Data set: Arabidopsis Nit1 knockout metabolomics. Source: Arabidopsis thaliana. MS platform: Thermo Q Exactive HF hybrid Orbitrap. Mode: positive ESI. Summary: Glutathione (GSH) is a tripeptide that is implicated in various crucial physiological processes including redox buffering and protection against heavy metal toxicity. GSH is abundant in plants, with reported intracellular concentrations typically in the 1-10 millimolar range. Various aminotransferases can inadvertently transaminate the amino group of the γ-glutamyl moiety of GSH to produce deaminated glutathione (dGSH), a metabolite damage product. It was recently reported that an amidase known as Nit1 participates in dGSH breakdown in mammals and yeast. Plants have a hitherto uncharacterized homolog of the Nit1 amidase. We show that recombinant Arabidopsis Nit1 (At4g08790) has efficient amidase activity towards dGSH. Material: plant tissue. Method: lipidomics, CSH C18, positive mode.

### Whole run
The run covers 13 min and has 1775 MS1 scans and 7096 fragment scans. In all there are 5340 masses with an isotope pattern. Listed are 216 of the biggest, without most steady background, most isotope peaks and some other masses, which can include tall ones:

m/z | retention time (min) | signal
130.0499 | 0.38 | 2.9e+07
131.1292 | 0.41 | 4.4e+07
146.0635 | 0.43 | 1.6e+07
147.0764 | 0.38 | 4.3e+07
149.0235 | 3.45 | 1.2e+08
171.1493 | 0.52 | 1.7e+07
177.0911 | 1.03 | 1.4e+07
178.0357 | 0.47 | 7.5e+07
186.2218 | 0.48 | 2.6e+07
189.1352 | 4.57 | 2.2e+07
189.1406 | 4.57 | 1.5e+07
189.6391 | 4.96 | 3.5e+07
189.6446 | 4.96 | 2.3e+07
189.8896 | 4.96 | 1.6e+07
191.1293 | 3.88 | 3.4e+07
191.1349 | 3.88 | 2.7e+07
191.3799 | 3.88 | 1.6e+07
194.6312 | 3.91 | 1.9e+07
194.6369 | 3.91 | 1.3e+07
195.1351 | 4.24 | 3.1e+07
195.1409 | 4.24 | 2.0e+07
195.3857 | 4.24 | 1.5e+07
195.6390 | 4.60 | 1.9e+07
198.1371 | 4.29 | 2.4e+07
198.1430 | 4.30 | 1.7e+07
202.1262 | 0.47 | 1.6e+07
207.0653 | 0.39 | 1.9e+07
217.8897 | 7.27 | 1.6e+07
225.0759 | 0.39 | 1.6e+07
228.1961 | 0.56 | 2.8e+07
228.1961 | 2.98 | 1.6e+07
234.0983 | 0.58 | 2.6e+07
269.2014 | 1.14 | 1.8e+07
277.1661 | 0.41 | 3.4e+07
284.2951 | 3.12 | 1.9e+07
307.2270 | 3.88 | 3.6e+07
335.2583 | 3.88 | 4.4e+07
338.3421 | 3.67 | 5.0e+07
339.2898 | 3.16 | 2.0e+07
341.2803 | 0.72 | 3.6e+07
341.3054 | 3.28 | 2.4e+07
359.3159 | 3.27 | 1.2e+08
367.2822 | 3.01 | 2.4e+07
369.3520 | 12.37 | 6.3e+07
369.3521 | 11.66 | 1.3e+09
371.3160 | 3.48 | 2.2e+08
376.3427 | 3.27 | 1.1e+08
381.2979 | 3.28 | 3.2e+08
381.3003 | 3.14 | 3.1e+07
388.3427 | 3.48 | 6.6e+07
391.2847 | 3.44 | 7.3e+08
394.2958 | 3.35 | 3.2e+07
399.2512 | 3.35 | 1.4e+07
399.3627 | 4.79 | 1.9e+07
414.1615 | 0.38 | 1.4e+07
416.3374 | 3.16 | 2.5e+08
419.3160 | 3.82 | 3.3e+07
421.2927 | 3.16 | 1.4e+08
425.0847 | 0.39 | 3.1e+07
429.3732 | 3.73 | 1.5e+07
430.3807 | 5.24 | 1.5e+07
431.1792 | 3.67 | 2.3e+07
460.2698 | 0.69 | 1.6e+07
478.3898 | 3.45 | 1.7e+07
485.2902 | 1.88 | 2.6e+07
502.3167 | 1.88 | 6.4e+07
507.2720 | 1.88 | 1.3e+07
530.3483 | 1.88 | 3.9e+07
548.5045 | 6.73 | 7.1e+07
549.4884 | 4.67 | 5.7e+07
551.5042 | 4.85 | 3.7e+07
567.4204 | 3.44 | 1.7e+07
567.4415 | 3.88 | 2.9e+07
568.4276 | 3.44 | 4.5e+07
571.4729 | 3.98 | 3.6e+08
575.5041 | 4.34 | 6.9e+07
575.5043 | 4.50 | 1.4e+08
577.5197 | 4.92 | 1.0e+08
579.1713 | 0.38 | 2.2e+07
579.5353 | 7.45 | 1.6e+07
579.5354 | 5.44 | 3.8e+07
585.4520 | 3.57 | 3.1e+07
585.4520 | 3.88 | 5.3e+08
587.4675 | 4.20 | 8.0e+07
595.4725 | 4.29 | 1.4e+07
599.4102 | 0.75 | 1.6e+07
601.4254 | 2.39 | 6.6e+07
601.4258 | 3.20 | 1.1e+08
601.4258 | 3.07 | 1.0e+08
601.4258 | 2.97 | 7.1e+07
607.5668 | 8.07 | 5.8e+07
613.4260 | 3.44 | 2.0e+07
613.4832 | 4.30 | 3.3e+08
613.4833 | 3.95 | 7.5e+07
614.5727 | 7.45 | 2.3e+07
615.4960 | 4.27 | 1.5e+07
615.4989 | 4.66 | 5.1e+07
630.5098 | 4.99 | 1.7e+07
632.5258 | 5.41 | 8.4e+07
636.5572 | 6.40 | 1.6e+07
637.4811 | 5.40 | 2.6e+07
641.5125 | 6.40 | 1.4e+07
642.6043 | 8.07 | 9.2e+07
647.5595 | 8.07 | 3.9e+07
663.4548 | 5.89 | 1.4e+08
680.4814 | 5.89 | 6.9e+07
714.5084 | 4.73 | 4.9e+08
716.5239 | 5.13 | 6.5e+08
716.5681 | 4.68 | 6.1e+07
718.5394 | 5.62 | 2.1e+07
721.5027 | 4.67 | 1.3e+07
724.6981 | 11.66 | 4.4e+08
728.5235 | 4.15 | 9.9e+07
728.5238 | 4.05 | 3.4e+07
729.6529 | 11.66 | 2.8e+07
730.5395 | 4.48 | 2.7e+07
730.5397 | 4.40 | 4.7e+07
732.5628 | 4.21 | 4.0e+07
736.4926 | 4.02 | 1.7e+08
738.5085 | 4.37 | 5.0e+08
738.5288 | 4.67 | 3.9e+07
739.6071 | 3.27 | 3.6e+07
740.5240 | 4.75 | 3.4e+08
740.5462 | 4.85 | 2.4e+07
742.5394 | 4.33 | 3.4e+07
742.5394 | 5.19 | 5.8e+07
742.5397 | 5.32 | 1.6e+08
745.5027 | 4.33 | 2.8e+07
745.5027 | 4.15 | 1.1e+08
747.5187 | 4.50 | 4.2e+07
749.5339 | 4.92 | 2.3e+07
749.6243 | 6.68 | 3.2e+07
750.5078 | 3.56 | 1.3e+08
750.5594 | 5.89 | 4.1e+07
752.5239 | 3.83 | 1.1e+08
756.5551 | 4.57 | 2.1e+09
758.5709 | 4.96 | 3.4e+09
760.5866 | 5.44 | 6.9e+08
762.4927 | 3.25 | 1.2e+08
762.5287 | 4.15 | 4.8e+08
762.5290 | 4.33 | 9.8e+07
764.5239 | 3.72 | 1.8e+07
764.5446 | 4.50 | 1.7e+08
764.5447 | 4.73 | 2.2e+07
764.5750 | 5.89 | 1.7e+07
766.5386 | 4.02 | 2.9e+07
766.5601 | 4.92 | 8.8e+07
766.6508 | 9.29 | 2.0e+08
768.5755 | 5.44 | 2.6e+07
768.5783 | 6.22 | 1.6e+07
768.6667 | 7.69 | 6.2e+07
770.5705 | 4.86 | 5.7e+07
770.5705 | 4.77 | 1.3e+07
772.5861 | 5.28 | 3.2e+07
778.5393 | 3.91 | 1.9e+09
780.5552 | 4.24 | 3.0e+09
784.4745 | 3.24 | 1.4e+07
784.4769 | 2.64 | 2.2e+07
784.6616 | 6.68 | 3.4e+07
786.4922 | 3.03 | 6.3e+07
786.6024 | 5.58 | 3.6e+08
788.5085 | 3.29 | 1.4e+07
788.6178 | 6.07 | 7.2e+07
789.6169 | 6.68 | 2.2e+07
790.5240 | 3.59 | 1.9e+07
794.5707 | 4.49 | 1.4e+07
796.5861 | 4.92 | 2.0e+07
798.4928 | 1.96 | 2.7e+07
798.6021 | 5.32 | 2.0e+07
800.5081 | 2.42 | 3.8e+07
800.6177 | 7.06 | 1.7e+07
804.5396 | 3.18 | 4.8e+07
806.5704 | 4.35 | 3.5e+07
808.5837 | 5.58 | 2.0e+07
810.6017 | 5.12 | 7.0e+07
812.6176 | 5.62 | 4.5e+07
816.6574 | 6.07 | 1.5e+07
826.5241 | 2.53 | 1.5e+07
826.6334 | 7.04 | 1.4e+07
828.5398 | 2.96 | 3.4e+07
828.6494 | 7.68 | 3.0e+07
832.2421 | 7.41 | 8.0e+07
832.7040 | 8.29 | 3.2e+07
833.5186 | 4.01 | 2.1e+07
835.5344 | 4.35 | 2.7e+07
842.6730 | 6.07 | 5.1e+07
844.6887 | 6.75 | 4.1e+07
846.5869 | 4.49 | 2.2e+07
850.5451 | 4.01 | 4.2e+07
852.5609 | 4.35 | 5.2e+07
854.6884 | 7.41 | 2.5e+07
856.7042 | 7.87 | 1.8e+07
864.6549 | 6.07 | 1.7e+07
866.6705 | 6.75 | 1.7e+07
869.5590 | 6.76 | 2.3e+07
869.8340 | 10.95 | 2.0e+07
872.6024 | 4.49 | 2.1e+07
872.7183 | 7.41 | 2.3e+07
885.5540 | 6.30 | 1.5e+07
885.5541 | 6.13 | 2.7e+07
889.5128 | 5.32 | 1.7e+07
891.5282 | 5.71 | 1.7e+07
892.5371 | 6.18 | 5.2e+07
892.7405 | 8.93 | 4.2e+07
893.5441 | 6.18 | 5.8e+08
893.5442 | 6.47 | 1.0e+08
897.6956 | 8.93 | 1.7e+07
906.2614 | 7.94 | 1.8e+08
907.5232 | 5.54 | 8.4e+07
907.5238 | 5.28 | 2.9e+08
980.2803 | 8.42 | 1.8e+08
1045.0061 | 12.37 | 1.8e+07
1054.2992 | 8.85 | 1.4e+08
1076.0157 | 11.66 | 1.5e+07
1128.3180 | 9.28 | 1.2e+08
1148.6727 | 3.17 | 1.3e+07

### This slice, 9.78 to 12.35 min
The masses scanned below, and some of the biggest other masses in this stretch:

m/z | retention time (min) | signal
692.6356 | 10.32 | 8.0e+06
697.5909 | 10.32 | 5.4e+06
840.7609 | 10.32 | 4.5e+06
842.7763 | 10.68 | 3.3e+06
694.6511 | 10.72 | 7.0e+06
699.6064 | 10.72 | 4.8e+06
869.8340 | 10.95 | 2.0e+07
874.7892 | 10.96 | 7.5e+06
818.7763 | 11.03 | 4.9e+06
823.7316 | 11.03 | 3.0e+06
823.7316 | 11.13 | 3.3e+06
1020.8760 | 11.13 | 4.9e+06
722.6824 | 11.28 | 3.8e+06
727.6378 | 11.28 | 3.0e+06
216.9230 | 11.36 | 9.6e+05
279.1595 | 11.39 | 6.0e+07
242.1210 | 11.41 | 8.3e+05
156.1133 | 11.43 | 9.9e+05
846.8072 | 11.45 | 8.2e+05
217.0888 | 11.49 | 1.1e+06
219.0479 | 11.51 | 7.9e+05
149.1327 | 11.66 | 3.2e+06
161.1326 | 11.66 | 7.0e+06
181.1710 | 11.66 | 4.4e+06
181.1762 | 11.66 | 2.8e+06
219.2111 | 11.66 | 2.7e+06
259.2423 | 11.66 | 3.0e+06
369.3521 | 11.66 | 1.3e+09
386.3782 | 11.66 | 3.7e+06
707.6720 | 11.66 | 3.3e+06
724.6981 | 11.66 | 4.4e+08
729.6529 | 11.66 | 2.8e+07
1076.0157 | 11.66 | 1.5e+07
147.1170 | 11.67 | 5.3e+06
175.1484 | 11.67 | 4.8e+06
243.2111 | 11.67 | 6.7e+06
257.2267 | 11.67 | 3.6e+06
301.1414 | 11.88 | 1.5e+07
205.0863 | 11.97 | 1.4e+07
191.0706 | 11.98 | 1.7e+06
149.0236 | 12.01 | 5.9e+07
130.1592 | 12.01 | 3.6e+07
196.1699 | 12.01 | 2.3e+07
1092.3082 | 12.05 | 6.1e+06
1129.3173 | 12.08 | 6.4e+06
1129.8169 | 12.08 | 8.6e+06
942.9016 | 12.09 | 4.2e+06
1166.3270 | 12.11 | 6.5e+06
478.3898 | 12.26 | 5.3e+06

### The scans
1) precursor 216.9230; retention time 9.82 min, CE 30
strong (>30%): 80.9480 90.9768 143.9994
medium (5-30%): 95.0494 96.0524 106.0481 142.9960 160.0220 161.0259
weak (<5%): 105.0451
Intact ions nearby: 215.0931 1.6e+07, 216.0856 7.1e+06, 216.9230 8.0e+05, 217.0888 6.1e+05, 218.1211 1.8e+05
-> Likely salt cluster ion: C2O2ClF3Na3+.

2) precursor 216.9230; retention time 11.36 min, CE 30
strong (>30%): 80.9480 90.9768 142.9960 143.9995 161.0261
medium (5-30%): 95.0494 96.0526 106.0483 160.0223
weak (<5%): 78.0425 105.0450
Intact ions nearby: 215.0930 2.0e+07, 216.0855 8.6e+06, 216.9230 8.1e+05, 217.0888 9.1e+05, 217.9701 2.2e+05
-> Likely salt cluster ion: C2O2ClF3Na3+. The spectrum may be mixed.

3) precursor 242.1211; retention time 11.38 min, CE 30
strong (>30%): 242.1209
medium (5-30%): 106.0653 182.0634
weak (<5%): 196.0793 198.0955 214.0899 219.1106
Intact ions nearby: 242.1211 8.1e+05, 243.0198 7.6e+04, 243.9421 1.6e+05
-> Ion formula probably C12H20NO2S+. The call may need more than this one scan.
Peak formulas, by exact mass:
- 242.1209 = C12H20NO2S+ (precursor)
- 214.0899 = C10H16NO2S+
- 198.0955 = C10H16NOS+
- 196.0793 = C10H14NOS+
- 182.0634 = C9H12NOS+
- 106.0653 = C7H8N+

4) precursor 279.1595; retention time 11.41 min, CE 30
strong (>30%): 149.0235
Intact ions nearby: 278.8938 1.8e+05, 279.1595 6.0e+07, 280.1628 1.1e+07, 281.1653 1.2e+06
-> Tentatively Dibutyl phthalate, CCCCOC(=O)c1ccccc1C(=O)OCCCC or a related isomer (C16H22O4, [M+H]+).
Peak formulas, by exact mass:
- 149.0235 = C8H5O3+
Ranked candidates for C16H22O4 [M+H]+:
- Dibutyl phthalate, CCCCOC(=O)c1ccccc1C(=O)OCCCC, p=0.48
- Diisobutyl phthalate, CC(C)COC(=O)c1ccccc1C(=O)OCC(C)C, p=0.07
- Octyl hydrogen phthalate, CCCCCCCCOC(=O)c1ccccc1C(=O)O, p=0.05
- other, p=0.40

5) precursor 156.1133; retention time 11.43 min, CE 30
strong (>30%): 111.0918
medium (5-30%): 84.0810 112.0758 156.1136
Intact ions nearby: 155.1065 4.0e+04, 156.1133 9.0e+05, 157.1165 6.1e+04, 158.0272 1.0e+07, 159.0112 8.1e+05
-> Likely formula C7H13N3O ([M+H]+, ion C7H14N3O+). Class: Carboxylic acids and derivatives.
Peak formulas, by exact mass:
- 156.1136 = C7H14N3O+ (precursor)
- 112.0758 = C6H10NO+
- 111.0918 = C6H11N2+
- 84.0810 = C5H10N+

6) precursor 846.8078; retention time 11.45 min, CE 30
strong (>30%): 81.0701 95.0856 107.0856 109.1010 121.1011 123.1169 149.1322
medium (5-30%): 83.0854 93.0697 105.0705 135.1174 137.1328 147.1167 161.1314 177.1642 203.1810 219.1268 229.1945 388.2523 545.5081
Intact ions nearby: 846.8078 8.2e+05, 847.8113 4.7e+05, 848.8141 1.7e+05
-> Ion formula probably C58H104NO2+.
Peak formulas, by exact mass:
- 545.5081 = C40H65+
- 229.1945 = C17H25+
- 177.1642 = C13H21+
- 149.1322 = C11H17+
- 147.1167 = C11H15+
- 137.1328 = C10H17+
- 135.1174 = C10H15+
- 123.1169 = C9H15+
- 121.1011 = C9H13+
- 109.1010 = C8H13+
- 107.0856 = C8H11+
- 105.0705 = C8H9+
- 95.0856 = C7H11+
- 93.0697 = C7H9+
- 83.0854 = C6H11+
- 81.0701 = C6H9+

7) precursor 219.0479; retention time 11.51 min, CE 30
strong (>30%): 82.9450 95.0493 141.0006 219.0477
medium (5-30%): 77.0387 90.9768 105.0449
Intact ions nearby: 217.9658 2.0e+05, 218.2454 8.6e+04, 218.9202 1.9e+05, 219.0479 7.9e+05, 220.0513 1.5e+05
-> [M+H]+ of C12H10O2S; probably Diphenylsulfone, O=S(=O)(c1ccccc1)c1ccccc1 or a near isomer. Class: Benzene and substituted derivatives.
Peak formulas, by exact mass:
- 219.0477 = C12H11O2S+ (precursor)
- 141.0006 = C6H5O2S+
- 95.0493 = C6H7O+
- 77.0387 = C6H5+
Ranked candidates for C12H10O2S [M+H]+:
- Diphenylsulfone, O=S(=O)(c1ccccc1)c1ccccc1, p=0.45
- other, p=0.55

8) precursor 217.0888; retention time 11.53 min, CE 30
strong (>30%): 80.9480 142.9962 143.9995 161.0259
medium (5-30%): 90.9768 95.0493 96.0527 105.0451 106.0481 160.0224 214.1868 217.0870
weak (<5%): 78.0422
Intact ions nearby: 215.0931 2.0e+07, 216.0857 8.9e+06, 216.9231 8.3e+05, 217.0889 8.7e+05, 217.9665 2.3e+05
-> Mass differences fit C4H8 to 161.0259. Fragments with one fitting formula: 95.0493 C6H7O+.

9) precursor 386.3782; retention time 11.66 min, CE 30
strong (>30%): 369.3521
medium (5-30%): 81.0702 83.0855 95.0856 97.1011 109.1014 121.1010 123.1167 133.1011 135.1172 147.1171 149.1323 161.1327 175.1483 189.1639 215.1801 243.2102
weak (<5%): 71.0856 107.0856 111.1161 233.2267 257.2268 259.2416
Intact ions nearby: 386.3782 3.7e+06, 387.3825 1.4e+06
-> The ion is C27H48N+. Class: Steroids and steroid derivatives.
Peak formulas, by exact mass:
- 369.3521 = C27H45+
- 259.2416 = C19H31+
- 257.2268 = C19H29+
- 243.2102 = C18H27+
- 233.2267 = C17H29+
- 215.1801 = C16H23+
- 189.1639 = C14H21+
- 175.1483 = C13H19+
- 161.1327 = C12H17+
- 149.1323 = C11H17+
- 147.1171 = C11H15+
- 135.1172 = C10H15+
- 133.1011 = C10H13+
- 123.1167 = C9H15+
- 121.1010 = C9H13+
- 109.1014 = C8H13+
- 107.0856 = C8H11+
- 97.1011 = C7H13+
- 95.0856 = C7H11+
- 83.0855 = C6H11+
- 81.0702 = C6H9+
- 71.0856 = C5H11+

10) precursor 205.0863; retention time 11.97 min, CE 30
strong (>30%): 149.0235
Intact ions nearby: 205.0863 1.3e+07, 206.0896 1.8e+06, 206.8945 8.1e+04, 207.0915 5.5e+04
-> The ion is C12H13O3+.
Peak formulas, by exact mass:
- 149.0235 = C8H5O3+
Ranked candidates:
- 4-acetyl-2-prop-2-enoxybenzaldehyde, C=CCOc1cc(C(C)=O)ccc1C=O as [M+H]+, p=0.06
- Monobutyl phthalate, CCCCOC(=O)c1ccccc1C(=O)O as [M+H-H2O]+, p=0.04
- other, p=0.90

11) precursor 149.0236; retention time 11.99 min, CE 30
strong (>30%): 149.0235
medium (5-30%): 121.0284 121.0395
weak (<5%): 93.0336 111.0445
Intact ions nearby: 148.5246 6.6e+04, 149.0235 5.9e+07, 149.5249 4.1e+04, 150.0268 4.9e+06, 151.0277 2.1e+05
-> The ion is C8H5O3+.
Peak formulas, by exact mass:
- 149.0235 = C8H5O3+ (precursor)
- 121.0284 = C7H5O2+
- 93.0336 = C6H5O+

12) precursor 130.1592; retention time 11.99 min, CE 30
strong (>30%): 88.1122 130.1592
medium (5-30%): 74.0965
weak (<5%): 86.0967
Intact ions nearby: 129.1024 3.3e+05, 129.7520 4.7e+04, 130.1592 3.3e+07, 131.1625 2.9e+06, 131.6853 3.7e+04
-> The ion is C8H20N+. Class: Organonitrogen compounds.
Peak formulas, by exact mass:
- 130.1592 = C8H20N+ (precursor)
- 88.1122 = C5H14N+
- 74.0965 = C4H12N+

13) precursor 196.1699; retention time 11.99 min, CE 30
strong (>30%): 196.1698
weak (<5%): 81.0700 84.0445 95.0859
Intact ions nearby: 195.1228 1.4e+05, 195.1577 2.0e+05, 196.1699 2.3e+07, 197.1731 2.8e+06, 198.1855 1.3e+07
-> The ion is C12H22NO+.
Peak formulas, by exact mass:
- 196.1698 = C12H22NO+ (precursor)
- 95.0859 = C7H11+
- 84.0445 = C4H6NO+
- 81.0700 = C6H9+

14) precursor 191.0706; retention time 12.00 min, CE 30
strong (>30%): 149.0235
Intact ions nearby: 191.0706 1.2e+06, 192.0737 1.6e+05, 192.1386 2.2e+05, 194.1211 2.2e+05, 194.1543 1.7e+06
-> The ion is C11H11O3+.
Peak formulas, by exact mass:
- 149.0235 = C8H5O3+
Ranked candidates for C11H12O4 [M+H-H2O]+:
- 2-propoxycarbonylbenzoic acid, CCCOC(=O)c1ccccc1C(=O)O, p=0.30
- other, p=0.70

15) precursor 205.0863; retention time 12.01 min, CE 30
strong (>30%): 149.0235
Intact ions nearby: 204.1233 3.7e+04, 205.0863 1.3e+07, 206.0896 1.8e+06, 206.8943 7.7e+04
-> The ion is C12H13O3+.
Peak formulas, by exact mass:
- 149.0235 = C8H5O3+
Ranked candidates:
- 4-acetyl-2-prop-2-enoxybenzaldehyde, C=CCOc1cc(C(C)=O)ccc1C=O as [M+H]+, p=0.06
- Monobutyl phthalate, CCCCOC(=O)c1ccccc1C(=O)O as [M+H-H2O]+, p=0.04
- other, p=0.90

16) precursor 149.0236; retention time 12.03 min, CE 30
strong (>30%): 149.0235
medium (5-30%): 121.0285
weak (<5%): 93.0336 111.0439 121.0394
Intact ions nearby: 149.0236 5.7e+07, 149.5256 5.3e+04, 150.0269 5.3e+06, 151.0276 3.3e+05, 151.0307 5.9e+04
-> The ion is C8H5O3+.
Peak formulas, by exact mass:
- 149.0235 = C8H5O3+ (precursor)
- 121.0285 = C7H5O2+
- 93.0336 = C6H5O+

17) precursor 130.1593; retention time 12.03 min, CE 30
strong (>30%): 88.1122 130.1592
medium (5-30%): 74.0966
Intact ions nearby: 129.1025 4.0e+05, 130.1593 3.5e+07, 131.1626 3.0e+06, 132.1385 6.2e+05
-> The ion is C8H20N+. Class: Organonitrogen compounds.
Peak formulas, by exact mass:
- 130.1592 = C8H20N+ (precursor)
- 88.1122 = C5H14N+
- 74.0966 = C4H12N+

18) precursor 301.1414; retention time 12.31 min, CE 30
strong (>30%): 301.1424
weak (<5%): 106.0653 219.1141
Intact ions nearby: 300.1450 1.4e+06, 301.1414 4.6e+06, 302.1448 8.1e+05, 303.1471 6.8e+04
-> The ion is C16H22NaO4+. Another ion of the same compound would help confirm this.

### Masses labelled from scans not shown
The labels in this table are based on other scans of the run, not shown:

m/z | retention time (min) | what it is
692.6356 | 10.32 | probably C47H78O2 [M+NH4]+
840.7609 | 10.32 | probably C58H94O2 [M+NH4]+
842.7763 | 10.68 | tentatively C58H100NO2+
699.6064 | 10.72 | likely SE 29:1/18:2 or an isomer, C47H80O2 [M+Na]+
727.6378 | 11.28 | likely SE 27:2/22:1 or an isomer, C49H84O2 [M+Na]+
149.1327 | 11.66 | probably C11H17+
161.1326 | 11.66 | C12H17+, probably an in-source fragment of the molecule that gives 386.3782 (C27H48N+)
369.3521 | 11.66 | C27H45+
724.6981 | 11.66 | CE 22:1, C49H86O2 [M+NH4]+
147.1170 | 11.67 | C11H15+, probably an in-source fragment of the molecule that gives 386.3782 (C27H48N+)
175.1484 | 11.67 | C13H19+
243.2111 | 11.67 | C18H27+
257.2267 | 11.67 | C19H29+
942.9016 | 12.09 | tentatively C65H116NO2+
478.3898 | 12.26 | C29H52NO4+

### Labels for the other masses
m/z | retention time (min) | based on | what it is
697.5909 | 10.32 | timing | probably [M+Na]+ of the molecule that gives 692.6356 (C47H78O2)
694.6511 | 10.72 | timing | probably [M+NH4]+ of the molecule that gives 699.6064 (likely SE 29:1/18:2 or an isomer)
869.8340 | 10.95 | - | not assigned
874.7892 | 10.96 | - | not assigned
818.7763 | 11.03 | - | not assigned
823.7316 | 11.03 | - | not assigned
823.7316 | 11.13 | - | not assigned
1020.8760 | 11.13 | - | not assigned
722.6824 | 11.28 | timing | probably [M+NH4]+ of the molecule that gives 727.6378 (likely SE 27:2/22:1 or an isomer)
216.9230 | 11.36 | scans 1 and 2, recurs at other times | probably a salt cluster ion (perhaps background, or a peak's tail)
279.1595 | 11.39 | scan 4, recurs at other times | tentatively Dibutyl phthalate or an isomer, C16H22O4 [M+H]+, usually a lab contaminant (perhaps background, or a peak's tail)
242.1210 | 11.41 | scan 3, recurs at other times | tentatively C12H20NO2S+ (perhaps background, or a peak's tail)
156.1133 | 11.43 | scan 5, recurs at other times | probably C7H13N3O [M+H]+ (perhaps background, or a peak's tail)
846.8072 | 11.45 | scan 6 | tentatively C58H104NO2+
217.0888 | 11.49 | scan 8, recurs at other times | not assigned (perhaps background, or a peak's tail)
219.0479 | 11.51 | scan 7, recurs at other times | likely Diphenylsulfone or an isomer, C12H10O2S [M+H]+, usually a lab contaminant (perhaps background, or a peak's tail)
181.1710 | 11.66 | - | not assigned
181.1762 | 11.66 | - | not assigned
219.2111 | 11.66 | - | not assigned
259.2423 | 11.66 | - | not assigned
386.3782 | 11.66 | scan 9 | C27H48N+
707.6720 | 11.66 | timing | probably [M+H]+ of the molecule that gives 724.6981 (CE 22:1)
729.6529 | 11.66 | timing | probably [M+Na]+ of the molecule that gives 724.6981 (CE 22:1)
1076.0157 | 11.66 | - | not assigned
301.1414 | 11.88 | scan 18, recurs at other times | probably C16H22NaO4+ (perhaps background, or a peak's tail)
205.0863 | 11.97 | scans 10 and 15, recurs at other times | C12H13O3+ (perhaps background, or a peak's tail)
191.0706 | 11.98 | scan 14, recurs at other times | C11H11O3+ (perhaps background, or a peak's tail)
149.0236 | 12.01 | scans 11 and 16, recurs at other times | C8H5O3+ (perhaps background, or a peak's tail)
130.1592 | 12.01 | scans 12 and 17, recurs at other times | C8H20N+ (perhaps background, or a peak's tail)
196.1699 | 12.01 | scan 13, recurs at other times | C12H22NO+ (perhaps background, or a peak's tail)
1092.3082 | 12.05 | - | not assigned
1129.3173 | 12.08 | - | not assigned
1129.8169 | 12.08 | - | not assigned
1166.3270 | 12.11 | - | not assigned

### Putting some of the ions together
- At 10.32 min, 2 masses probably come from one molecule, C47H78O2: 692.6356 [M+NH4]+ and 697.5909 [M+Na]+.
- At 10.72 min, 2 masses probably come from one molecule, likely SE 29:1/18:2 or an isomer (C47H80O2): 699.6064 [M+Na]+ and 694.6511 [M+NH4]+.
- At 11.28 min, 2 masses probably come from one molecule, likely SE 27:2/22:1 or an isomer (C49H84O2): 727.6378 [M+Na]+ and 722.6824 [M+NH4]+.
- At 11.66 min, 3 masses probably come from one molecule, CE 22:1 (C49H86O2): 724.6981 [M+NH4]+, 707.6720 [M+H]+ and 729.6529 [M+Na]+.